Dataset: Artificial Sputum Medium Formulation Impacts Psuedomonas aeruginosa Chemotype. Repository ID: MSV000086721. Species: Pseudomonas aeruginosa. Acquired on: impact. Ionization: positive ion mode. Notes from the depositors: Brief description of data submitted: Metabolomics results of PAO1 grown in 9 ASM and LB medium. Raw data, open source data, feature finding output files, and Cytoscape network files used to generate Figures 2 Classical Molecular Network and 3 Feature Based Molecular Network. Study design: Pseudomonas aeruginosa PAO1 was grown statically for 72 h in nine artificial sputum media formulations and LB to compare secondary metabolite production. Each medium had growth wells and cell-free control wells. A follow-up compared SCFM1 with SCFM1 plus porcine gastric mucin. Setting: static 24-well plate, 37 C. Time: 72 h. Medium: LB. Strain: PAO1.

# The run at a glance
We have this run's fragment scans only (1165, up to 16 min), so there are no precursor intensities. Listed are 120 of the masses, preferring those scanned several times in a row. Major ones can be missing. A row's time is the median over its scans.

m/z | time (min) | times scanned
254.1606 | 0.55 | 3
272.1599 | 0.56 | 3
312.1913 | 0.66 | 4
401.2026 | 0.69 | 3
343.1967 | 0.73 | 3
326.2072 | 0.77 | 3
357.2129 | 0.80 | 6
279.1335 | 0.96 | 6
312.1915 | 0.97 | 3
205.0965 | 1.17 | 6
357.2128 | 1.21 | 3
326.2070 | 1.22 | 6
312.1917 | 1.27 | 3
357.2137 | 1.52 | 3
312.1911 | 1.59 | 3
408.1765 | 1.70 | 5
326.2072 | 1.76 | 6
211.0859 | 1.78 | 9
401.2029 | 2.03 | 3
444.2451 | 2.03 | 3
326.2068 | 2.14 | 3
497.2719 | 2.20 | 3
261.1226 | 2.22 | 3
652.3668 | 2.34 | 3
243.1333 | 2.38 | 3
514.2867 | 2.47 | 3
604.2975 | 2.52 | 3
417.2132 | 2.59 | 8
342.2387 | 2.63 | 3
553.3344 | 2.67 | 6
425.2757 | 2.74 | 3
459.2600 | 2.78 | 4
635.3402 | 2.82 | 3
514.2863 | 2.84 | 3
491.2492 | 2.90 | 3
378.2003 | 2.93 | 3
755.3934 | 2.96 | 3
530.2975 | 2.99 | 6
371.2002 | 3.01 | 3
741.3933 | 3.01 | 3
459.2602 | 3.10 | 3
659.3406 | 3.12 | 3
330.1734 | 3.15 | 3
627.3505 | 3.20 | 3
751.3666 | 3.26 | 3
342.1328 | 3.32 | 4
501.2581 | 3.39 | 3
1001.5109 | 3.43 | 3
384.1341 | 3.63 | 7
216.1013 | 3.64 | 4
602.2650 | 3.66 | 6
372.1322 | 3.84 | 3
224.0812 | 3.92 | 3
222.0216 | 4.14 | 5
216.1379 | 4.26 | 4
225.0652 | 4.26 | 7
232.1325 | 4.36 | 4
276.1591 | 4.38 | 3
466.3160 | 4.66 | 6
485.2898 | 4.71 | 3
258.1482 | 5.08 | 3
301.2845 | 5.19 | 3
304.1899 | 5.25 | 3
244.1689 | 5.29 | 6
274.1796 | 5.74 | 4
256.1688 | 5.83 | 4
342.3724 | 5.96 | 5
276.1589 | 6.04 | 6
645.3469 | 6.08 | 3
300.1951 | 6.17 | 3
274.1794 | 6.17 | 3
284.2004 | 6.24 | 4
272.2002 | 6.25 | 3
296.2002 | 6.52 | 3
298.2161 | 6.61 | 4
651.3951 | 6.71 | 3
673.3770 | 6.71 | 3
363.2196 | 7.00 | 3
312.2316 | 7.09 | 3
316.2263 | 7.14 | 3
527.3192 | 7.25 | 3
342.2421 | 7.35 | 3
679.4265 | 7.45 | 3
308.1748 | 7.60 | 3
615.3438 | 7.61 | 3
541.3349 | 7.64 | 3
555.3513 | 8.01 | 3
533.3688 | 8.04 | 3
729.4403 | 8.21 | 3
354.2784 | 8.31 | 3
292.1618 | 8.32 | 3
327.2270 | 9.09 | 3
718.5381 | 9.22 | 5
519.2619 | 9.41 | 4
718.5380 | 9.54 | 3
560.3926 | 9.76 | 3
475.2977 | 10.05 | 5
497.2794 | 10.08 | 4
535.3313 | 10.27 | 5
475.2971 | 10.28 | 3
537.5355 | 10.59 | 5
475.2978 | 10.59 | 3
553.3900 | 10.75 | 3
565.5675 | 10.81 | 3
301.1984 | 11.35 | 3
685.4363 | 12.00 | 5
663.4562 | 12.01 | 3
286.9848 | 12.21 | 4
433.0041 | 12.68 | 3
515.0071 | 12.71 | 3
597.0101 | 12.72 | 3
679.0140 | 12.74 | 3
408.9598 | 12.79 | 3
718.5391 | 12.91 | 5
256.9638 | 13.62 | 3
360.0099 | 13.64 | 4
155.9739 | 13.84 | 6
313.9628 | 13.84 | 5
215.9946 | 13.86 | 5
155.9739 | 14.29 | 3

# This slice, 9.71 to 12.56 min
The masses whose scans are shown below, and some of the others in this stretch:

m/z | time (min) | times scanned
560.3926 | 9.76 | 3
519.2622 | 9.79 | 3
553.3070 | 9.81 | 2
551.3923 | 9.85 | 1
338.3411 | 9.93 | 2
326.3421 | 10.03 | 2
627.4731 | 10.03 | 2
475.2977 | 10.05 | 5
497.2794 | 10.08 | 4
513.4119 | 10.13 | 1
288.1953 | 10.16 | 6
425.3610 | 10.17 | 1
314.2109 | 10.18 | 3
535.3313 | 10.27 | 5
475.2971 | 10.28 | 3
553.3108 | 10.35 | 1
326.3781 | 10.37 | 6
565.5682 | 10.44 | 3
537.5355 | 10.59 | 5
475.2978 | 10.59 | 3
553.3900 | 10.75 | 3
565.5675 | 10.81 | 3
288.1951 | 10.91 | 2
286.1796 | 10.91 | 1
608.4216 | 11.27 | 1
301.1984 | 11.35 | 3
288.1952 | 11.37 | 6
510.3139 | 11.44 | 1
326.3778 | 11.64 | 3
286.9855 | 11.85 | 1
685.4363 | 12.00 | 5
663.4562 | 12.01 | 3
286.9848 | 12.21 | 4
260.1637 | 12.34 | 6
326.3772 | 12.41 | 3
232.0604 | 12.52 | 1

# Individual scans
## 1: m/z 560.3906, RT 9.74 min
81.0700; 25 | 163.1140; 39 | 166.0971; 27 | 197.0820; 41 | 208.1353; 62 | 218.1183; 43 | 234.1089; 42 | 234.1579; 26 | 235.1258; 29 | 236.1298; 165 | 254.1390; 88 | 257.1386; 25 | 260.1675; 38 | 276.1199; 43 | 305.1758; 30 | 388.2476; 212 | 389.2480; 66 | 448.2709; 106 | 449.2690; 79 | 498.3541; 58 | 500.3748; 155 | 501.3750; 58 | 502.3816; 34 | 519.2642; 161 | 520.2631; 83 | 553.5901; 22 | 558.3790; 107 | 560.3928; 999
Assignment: Tentative composition C31H55NNaO6+. A better scan would help confirm this.

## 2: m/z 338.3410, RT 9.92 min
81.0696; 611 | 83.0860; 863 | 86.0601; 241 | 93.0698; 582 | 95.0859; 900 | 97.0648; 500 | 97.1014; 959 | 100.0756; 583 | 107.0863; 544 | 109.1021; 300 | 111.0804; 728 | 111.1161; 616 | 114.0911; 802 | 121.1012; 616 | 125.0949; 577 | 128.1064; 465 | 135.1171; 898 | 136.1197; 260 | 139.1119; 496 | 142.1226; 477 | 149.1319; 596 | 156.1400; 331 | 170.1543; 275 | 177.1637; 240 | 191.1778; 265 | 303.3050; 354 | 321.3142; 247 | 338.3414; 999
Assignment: C22H44NO+; most likely C22H43NO as [M+H]+. No structure assigned. Likely class: Fatty Acyls.
Fragment ions:
81.0696 = C6H9+
83.0860 = C6H11+
86.0601 = C4H8NO+
93.0698 = C7H9+
95.0859 = C7H11+
97.0648 = C6H9O+
97.1014 = C7H13+
100.0756 = C5H10NO+
111.0804 = C7H11O+
111.1161 = C8H15+
114.0911 = C6H12NO+
121.1012 = C9H13+
125.0949 = C8H13O+
128.1064 = C7H14NO+
135.1171 = C10H15+
139.1119 = C9H15O+
142.1226 = C8H16NO+
149.1319 = C11H17+
170.1543 = C10H20NO+
177.1637 = C13H21+
303.3050 = C22H39+ (H2O + NH3 lost)
321.3142 = C22H41O+ (NH3 lost)
338.3414 = precursor

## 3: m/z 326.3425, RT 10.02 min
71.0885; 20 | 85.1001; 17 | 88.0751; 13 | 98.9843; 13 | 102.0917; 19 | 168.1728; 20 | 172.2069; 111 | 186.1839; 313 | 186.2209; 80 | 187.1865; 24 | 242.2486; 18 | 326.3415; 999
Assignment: Tentative composition C21H44NO+. A better scan would help confirm this.
Fragment ions:
85.1001 = C6H13+
88.0751 = C4H10NO+
102.0917 = C5H12NO+
186.1839 = C11H24NO+
186.2209 = C12H28N+
326.3415 = precursor

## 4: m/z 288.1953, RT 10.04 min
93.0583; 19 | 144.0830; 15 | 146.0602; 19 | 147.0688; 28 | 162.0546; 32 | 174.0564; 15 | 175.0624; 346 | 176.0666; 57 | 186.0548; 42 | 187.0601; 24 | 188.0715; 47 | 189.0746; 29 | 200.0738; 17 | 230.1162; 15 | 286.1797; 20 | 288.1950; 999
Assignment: The ion is C18H26NO2+. Likely class: Quinolines and derivatives. A better scan would help confirm this.
Fragment ions:
146.0602 = C9H8NO+
162.0546 = C9H8NO2+
175.0624 = C10H9NO2+•
230.1162 = C14H16NO2+ (C4H10 lost)
288.1950 = precursor

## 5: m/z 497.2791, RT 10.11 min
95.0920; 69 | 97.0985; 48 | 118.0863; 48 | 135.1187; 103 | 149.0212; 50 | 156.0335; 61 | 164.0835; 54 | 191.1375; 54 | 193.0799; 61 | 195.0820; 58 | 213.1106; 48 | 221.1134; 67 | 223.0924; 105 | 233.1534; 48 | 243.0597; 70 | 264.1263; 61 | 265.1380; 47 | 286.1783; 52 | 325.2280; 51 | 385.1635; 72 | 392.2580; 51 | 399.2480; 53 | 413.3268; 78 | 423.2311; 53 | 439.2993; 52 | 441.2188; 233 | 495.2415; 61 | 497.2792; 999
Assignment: Tentative composition C24H41N4O5S+. A better scan would help confirm this.

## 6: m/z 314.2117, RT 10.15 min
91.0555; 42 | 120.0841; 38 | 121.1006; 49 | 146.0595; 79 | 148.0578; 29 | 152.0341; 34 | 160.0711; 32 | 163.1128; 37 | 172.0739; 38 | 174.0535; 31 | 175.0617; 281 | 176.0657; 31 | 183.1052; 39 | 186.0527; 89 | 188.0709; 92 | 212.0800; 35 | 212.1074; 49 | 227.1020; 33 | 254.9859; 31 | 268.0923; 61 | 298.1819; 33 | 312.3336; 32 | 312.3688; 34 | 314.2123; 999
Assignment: C20H28NO2+; most likely C20H27NO2 as [M+H]+. No structure assigned.

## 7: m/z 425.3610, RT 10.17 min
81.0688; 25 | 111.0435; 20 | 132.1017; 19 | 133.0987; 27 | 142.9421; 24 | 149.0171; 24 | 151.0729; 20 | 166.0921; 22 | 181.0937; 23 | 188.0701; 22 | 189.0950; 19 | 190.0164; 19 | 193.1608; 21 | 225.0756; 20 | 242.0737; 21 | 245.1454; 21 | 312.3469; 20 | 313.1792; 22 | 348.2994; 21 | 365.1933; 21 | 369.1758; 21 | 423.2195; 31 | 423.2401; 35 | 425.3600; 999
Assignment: Tentative composition C26H49O4+. A better scan would help confirm this.

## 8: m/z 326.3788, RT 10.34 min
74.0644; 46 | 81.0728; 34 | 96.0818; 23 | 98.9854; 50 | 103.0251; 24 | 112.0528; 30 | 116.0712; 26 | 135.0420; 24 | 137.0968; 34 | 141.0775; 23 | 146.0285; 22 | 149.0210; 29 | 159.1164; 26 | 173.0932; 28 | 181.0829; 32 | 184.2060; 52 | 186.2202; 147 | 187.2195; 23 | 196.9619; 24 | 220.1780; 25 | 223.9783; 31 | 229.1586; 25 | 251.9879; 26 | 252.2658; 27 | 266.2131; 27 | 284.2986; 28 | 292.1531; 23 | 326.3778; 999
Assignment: [M]+ of C22H48N; a weak lead is Didecyl-dimethylammonium, CCCCCCCCCC[N+](C)(C)CCCCCCCCCC or something close to it.

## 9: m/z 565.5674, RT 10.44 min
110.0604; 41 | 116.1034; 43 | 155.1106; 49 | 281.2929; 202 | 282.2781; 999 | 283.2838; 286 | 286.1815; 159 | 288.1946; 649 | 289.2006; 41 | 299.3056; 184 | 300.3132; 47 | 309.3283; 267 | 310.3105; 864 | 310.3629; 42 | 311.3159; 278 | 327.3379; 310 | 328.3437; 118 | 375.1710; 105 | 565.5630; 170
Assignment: [M+H]+ of C36H72N2O2; a weak lead is N-[2-(hexadecanoylamino)ethyl]octadecanamide, CCCCCCCCCCCCCCCCCC(=O)NCCNC(=O)CCCCCCCCCCCCCCC or something close to it. A better scan would help confirm this.
Fragment ions:
110.0604 = C6H8NO+
281.2929 = C18H37N2+
282.2781 = C18H36NO+
299.3056 = C18H39N2O+
310.3105 = C20H40NO+
327.3379 = C20H43N2O+
565.5630 = precursor

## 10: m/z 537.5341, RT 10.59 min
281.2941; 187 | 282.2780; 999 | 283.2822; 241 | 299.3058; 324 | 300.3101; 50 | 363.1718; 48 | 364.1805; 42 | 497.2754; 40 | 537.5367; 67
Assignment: [M+H]+ of C34H68N2O2; a weak lead is N-[2-(hexadecanoylamino)ethyl]hexadecanamide, CCCCCCCCCCCCCCCC(=O)NCCNC(=O)CCCCCCCCCCCCCCC or something close to it. Likely class: Fatty Acyls. A better scan would help confirm this.
Fragment ions:
281.2941 = C18H37N2+
282.2780 = C18H36NO+
299.3058 = C18H39N2O+
537.5367 = precursor

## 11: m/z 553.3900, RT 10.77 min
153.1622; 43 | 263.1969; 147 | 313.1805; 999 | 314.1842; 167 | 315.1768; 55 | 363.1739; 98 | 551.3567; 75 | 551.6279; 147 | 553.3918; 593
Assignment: Tentative composition C30H58NaO5S+.
Fragment ions:
263.1969 = C15H28NaO2+
313.1805 = C15H30NaO3S+
553.3918 = precursor
Structure candidates for C30H58O5S [M+Na]+, most likely first:
Didodecyl 3,3'-sulphinylbispropionate, CCCCCCCCCCCCOC(=O)CC[S+]([O-])CCC(=O)OCCCCCCCCCCCC: 0.35
none of these: 0.65

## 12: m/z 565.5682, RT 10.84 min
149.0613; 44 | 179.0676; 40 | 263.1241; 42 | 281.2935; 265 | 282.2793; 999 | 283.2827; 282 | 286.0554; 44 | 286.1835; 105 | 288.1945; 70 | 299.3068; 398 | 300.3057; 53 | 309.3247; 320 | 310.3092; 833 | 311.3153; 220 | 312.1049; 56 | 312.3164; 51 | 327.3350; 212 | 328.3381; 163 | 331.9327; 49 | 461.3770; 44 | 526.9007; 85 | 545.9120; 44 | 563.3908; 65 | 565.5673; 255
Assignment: C36H73N2O2+; most likely C36H72N2O2 as [M+H]+. No structure assigned. A better scan would help confirm this.
Fragment ions:
281.2935 = C18H37N2+
282.2793 = C18H36NO+
309.3247 = C20H41N2+
310.3092 = C20H40NO+
327.3350 = C20H43N2O+
565.5673 = precursor
Structure candidates for C36H72N2O2 [M+H]+, most likely first:
N-[2-(hexadecanoylamino)ethyl]octadecanamide, CCCCCCCCCCCCCCCCCC(=O)NCCNC(=O)CCCCCCCCCCCCCCC: 0.25
N-[4-(hexadecanoylamino)butyl]hexadecanamide, CCCCCCCCCCCCCCCC(=O)NCCCCNC(=O)CCCCCCCCCCCCCCC: 0.14
none of these: 0.61

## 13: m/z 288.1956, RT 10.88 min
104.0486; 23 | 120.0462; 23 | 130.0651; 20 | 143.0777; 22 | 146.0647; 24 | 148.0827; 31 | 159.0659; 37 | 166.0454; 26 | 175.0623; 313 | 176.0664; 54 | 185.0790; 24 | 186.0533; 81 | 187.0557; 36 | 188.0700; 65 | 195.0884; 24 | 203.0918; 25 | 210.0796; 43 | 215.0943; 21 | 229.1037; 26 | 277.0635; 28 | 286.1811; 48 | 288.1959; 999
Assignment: The ion is C18H26NO2+. Likely class: Quinolines and derivatives. A better scan would help confirm this.
Fragment ions:
104.0486 = C7H6N+
130.0651 = C9H8N+
175.0623 = C10H9NO2+•
188.0700 = C11H10NO2+
288.1959 = precursor

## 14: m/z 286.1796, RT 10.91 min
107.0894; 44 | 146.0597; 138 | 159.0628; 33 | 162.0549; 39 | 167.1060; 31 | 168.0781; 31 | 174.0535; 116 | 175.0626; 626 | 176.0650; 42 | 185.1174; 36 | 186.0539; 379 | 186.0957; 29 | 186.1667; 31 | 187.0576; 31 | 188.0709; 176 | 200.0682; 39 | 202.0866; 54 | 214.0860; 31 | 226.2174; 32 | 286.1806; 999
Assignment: Reads as calcium adduct ion (CaC15H29NNa+).

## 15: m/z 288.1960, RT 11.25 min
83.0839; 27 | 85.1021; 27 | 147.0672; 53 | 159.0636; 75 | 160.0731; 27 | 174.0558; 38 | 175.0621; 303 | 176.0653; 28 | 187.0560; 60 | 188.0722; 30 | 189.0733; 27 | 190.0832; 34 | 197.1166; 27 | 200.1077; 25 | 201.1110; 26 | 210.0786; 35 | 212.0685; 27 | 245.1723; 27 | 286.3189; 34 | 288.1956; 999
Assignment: Tentative composition C18H26NO2+.
Fragment ions:
147.0672 = C9H9NO+•
175.0621 = C10H9NO2+•
288.1956 = precursor

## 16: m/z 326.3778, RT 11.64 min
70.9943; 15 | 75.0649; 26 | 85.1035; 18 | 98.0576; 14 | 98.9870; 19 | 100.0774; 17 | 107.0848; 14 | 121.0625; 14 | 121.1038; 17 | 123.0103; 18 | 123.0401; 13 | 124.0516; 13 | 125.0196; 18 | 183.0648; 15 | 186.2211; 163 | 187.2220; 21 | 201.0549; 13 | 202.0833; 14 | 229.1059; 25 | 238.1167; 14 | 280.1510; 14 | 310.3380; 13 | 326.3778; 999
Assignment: [M]+ of C22H48N; a weak lead is Didecyl-dimethylammonium, CCCCCCCCCC[N+](C)(C)CCCCCCCCCC or something close to it.

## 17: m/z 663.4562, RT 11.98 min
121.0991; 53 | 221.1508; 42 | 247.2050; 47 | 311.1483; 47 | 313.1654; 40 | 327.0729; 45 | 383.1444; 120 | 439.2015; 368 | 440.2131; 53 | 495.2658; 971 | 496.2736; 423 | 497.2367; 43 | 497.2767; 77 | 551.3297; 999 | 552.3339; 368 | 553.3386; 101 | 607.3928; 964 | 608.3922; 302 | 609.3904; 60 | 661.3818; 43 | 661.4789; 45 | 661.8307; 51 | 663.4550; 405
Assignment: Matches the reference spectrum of Tris(2,4-di-tert-butylphenyl)phosphate. Formula C42H63O4P, ion [M+H]+, structure CC(C)(C)c1ccc(OP(=O)(Oc2ccc(C(C)(C)C)cc2C(C)(C)C)Oc2ccc(C(C)(C)C)cc2C(C)(C)C)c(C(C)(C)C)c1. Compound class: Organic acids and derivatives / Organic phosphoric acids and derivatives.
Fragment ions:
439.2015 = C26H32O4P+
495.2658 = C30H40O4P+
496.2736 = C30H41O4P+•
551.3297 = C34H48O4P+
607.3928 = C38H56O4P+ (C4H8 lost)
663.4550 = precursor

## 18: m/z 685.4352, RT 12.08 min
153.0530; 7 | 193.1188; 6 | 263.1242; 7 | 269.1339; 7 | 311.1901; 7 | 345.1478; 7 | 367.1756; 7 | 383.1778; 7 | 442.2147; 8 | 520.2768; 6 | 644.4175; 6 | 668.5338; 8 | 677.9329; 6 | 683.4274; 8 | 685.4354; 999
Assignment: Appears at about the same time as scan 17, and together they fit one molecule, C42H63O4P, as [M+H]+ there and [M+Na]+ here. So this ion is probably C42H63NaO4P+.

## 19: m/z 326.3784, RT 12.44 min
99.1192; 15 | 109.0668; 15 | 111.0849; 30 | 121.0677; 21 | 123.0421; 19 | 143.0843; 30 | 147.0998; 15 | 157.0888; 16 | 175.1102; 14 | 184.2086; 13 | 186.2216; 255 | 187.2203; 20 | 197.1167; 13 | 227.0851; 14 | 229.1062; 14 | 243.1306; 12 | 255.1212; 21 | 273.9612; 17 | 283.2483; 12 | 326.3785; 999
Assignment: [M]+ of C22H48N; a weak lead is Didecyl-dimethylammonium, CCCCCCCCCC[N+](C)(C)CCCCCCCCCC or something close to it. Likely class: Organonitrogen compounds.
Fragment ions:
186.2216 = C12H28N+
326.3785 = precursor
Structure candidates for C22H48N [M]+, most likely first:
Didecyl-dimethylammonium, CCCCCCCCCC[N+](C)(C)CCCCCCCCCC: 0.33
none of these: 0.67

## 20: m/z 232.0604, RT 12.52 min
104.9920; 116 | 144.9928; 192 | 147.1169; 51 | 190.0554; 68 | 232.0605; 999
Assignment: The ion is C7H15NNaO4S+. A better scan would help confirm this.

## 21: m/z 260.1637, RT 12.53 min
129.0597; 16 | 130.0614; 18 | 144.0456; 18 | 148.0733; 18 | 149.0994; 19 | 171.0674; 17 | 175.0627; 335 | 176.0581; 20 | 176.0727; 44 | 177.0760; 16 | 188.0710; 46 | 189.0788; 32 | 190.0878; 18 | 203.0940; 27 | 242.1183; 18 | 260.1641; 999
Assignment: [M+H]+ of C16H21NO2, probably 2-heptyl-3-hydroxy-4(1H)-Quinolone, CCCCCCCc1nc2ccccc2c(O)c1O. Likely class: Quinolines and derivatives. A better scan would help confirm this.
Fragment ions:
175.0627 = C10H9NO2+•
188.0710 = C11H10NO2+ (*CCc1nc2ccccc2c(O)c1O)
260.1641 = precursor
Structure candidates for C16H21NO2 [M+H]+, most likely first:
2-heptyl-3-hydroxy-4(1H)-Quinolone, CCCCCCCc1nc2ccccc2c(O)c1O: 0.78
none of these: 0.22

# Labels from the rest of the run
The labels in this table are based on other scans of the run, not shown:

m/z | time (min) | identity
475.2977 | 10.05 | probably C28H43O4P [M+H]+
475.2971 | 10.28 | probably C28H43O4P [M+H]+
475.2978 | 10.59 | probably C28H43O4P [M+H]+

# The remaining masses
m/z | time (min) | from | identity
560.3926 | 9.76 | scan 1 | tentatively C31H55NNaO6+
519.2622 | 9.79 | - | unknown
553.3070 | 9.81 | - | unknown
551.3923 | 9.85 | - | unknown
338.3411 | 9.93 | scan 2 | probably C22H43NO [M+H]+
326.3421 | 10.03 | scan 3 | tentatively C21H44NO+
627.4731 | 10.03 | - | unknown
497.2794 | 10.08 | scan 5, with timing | tentatively C24H41N4O5S+, though it may just be [M+Na]+ of the molecule that gives 475.2977 (C28H43O4P)
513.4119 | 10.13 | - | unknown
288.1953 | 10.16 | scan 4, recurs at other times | probably C18H26NO2+ (perhaps background, or a peak's tail)
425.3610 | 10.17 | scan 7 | tentatively C26H49O4+
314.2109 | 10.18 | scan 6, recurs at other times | probably C20H27NO2 [M+H]+ (perhaps background, or a peak's tail)
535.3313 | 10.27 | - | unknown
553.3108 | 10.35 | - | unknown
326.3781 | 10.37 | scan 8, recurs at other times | tentatively Didecyl-dimethylammonium or an isomer, C22H48N [M]+, usually a lab contaminant (perhaps background, or a peak's tail)
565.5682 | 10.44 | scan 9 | tentatively N-[2-(hexadecanoylamino)ethyl]octadecanamide or an isomer, C36H72N2O2 [M+H]+, usually a lab contaminant
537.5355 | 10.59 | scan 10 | tentatively N-[2-(hexadecanoylamino)ethyl]hexadecanamide or an isomer, C34H68N2O2 [M+H]+, usually a lab contaminant
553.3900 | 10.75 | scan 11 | tentatively C30H58NaO5S+
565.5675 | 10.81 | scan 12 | probably C36H72N2O2 [M+H]+
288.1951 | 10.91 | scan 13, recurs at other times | probably C18H26NO2+ (perhaps background, or a peak's tail)
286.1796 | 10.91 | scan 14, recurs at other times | probably a calcium adduct ion (perhaps background, or a peak's tail)
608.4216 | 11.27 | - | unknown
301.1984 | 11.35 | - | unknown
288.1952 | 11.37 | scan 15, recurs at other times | tentatively C18H26NO2+ (perhaps background, or a peak's tail)
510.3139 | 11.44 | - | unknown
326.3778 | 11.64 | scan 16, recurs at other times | tentatively Didecyl-dimethylammonium or an isomer, C22H48N [M]+, usually a lab contaminant (perhaps background, or a peak's tail)
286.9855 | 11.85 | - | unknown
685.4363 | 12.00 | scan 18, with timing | probably [M+Na]+ of the molecule that gives 663.4562 (putatively Tris(2,4-di-tert-butylphenyl)phosphate), usually a lab contaminant
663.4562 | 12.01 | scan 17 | putatively Tris(2,4-di-tert-butylphenyl)phosphate, C42H63O4P [M+H]+, usually a lab contaminant
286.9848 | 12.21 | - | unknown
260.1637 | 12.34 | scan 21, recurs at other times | likely 2-heptyl-3-hydroxy-4(1H)-Quinolone, C16H21NO2 [M+H]+ (perhaps background, or a peak's tail)
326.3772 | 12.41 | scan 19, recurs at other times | tentatively Didecyl-dimethylammonium or an isomer, C22H48N [M]+, usually a lab contaminant (perhaps background, or a peak's tail)
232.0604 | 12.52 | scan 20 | probably C7H15NNaO4S+

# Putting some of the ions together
- At 12.01 min, 2 masses probably come from one molecule, putatively Tris(2,4-di-tert-butylphenyl)phosphate (C42H63O4P), usually a lab contaminant: 663.4562 [M+H]+ and 685.4363 [M+Na]+.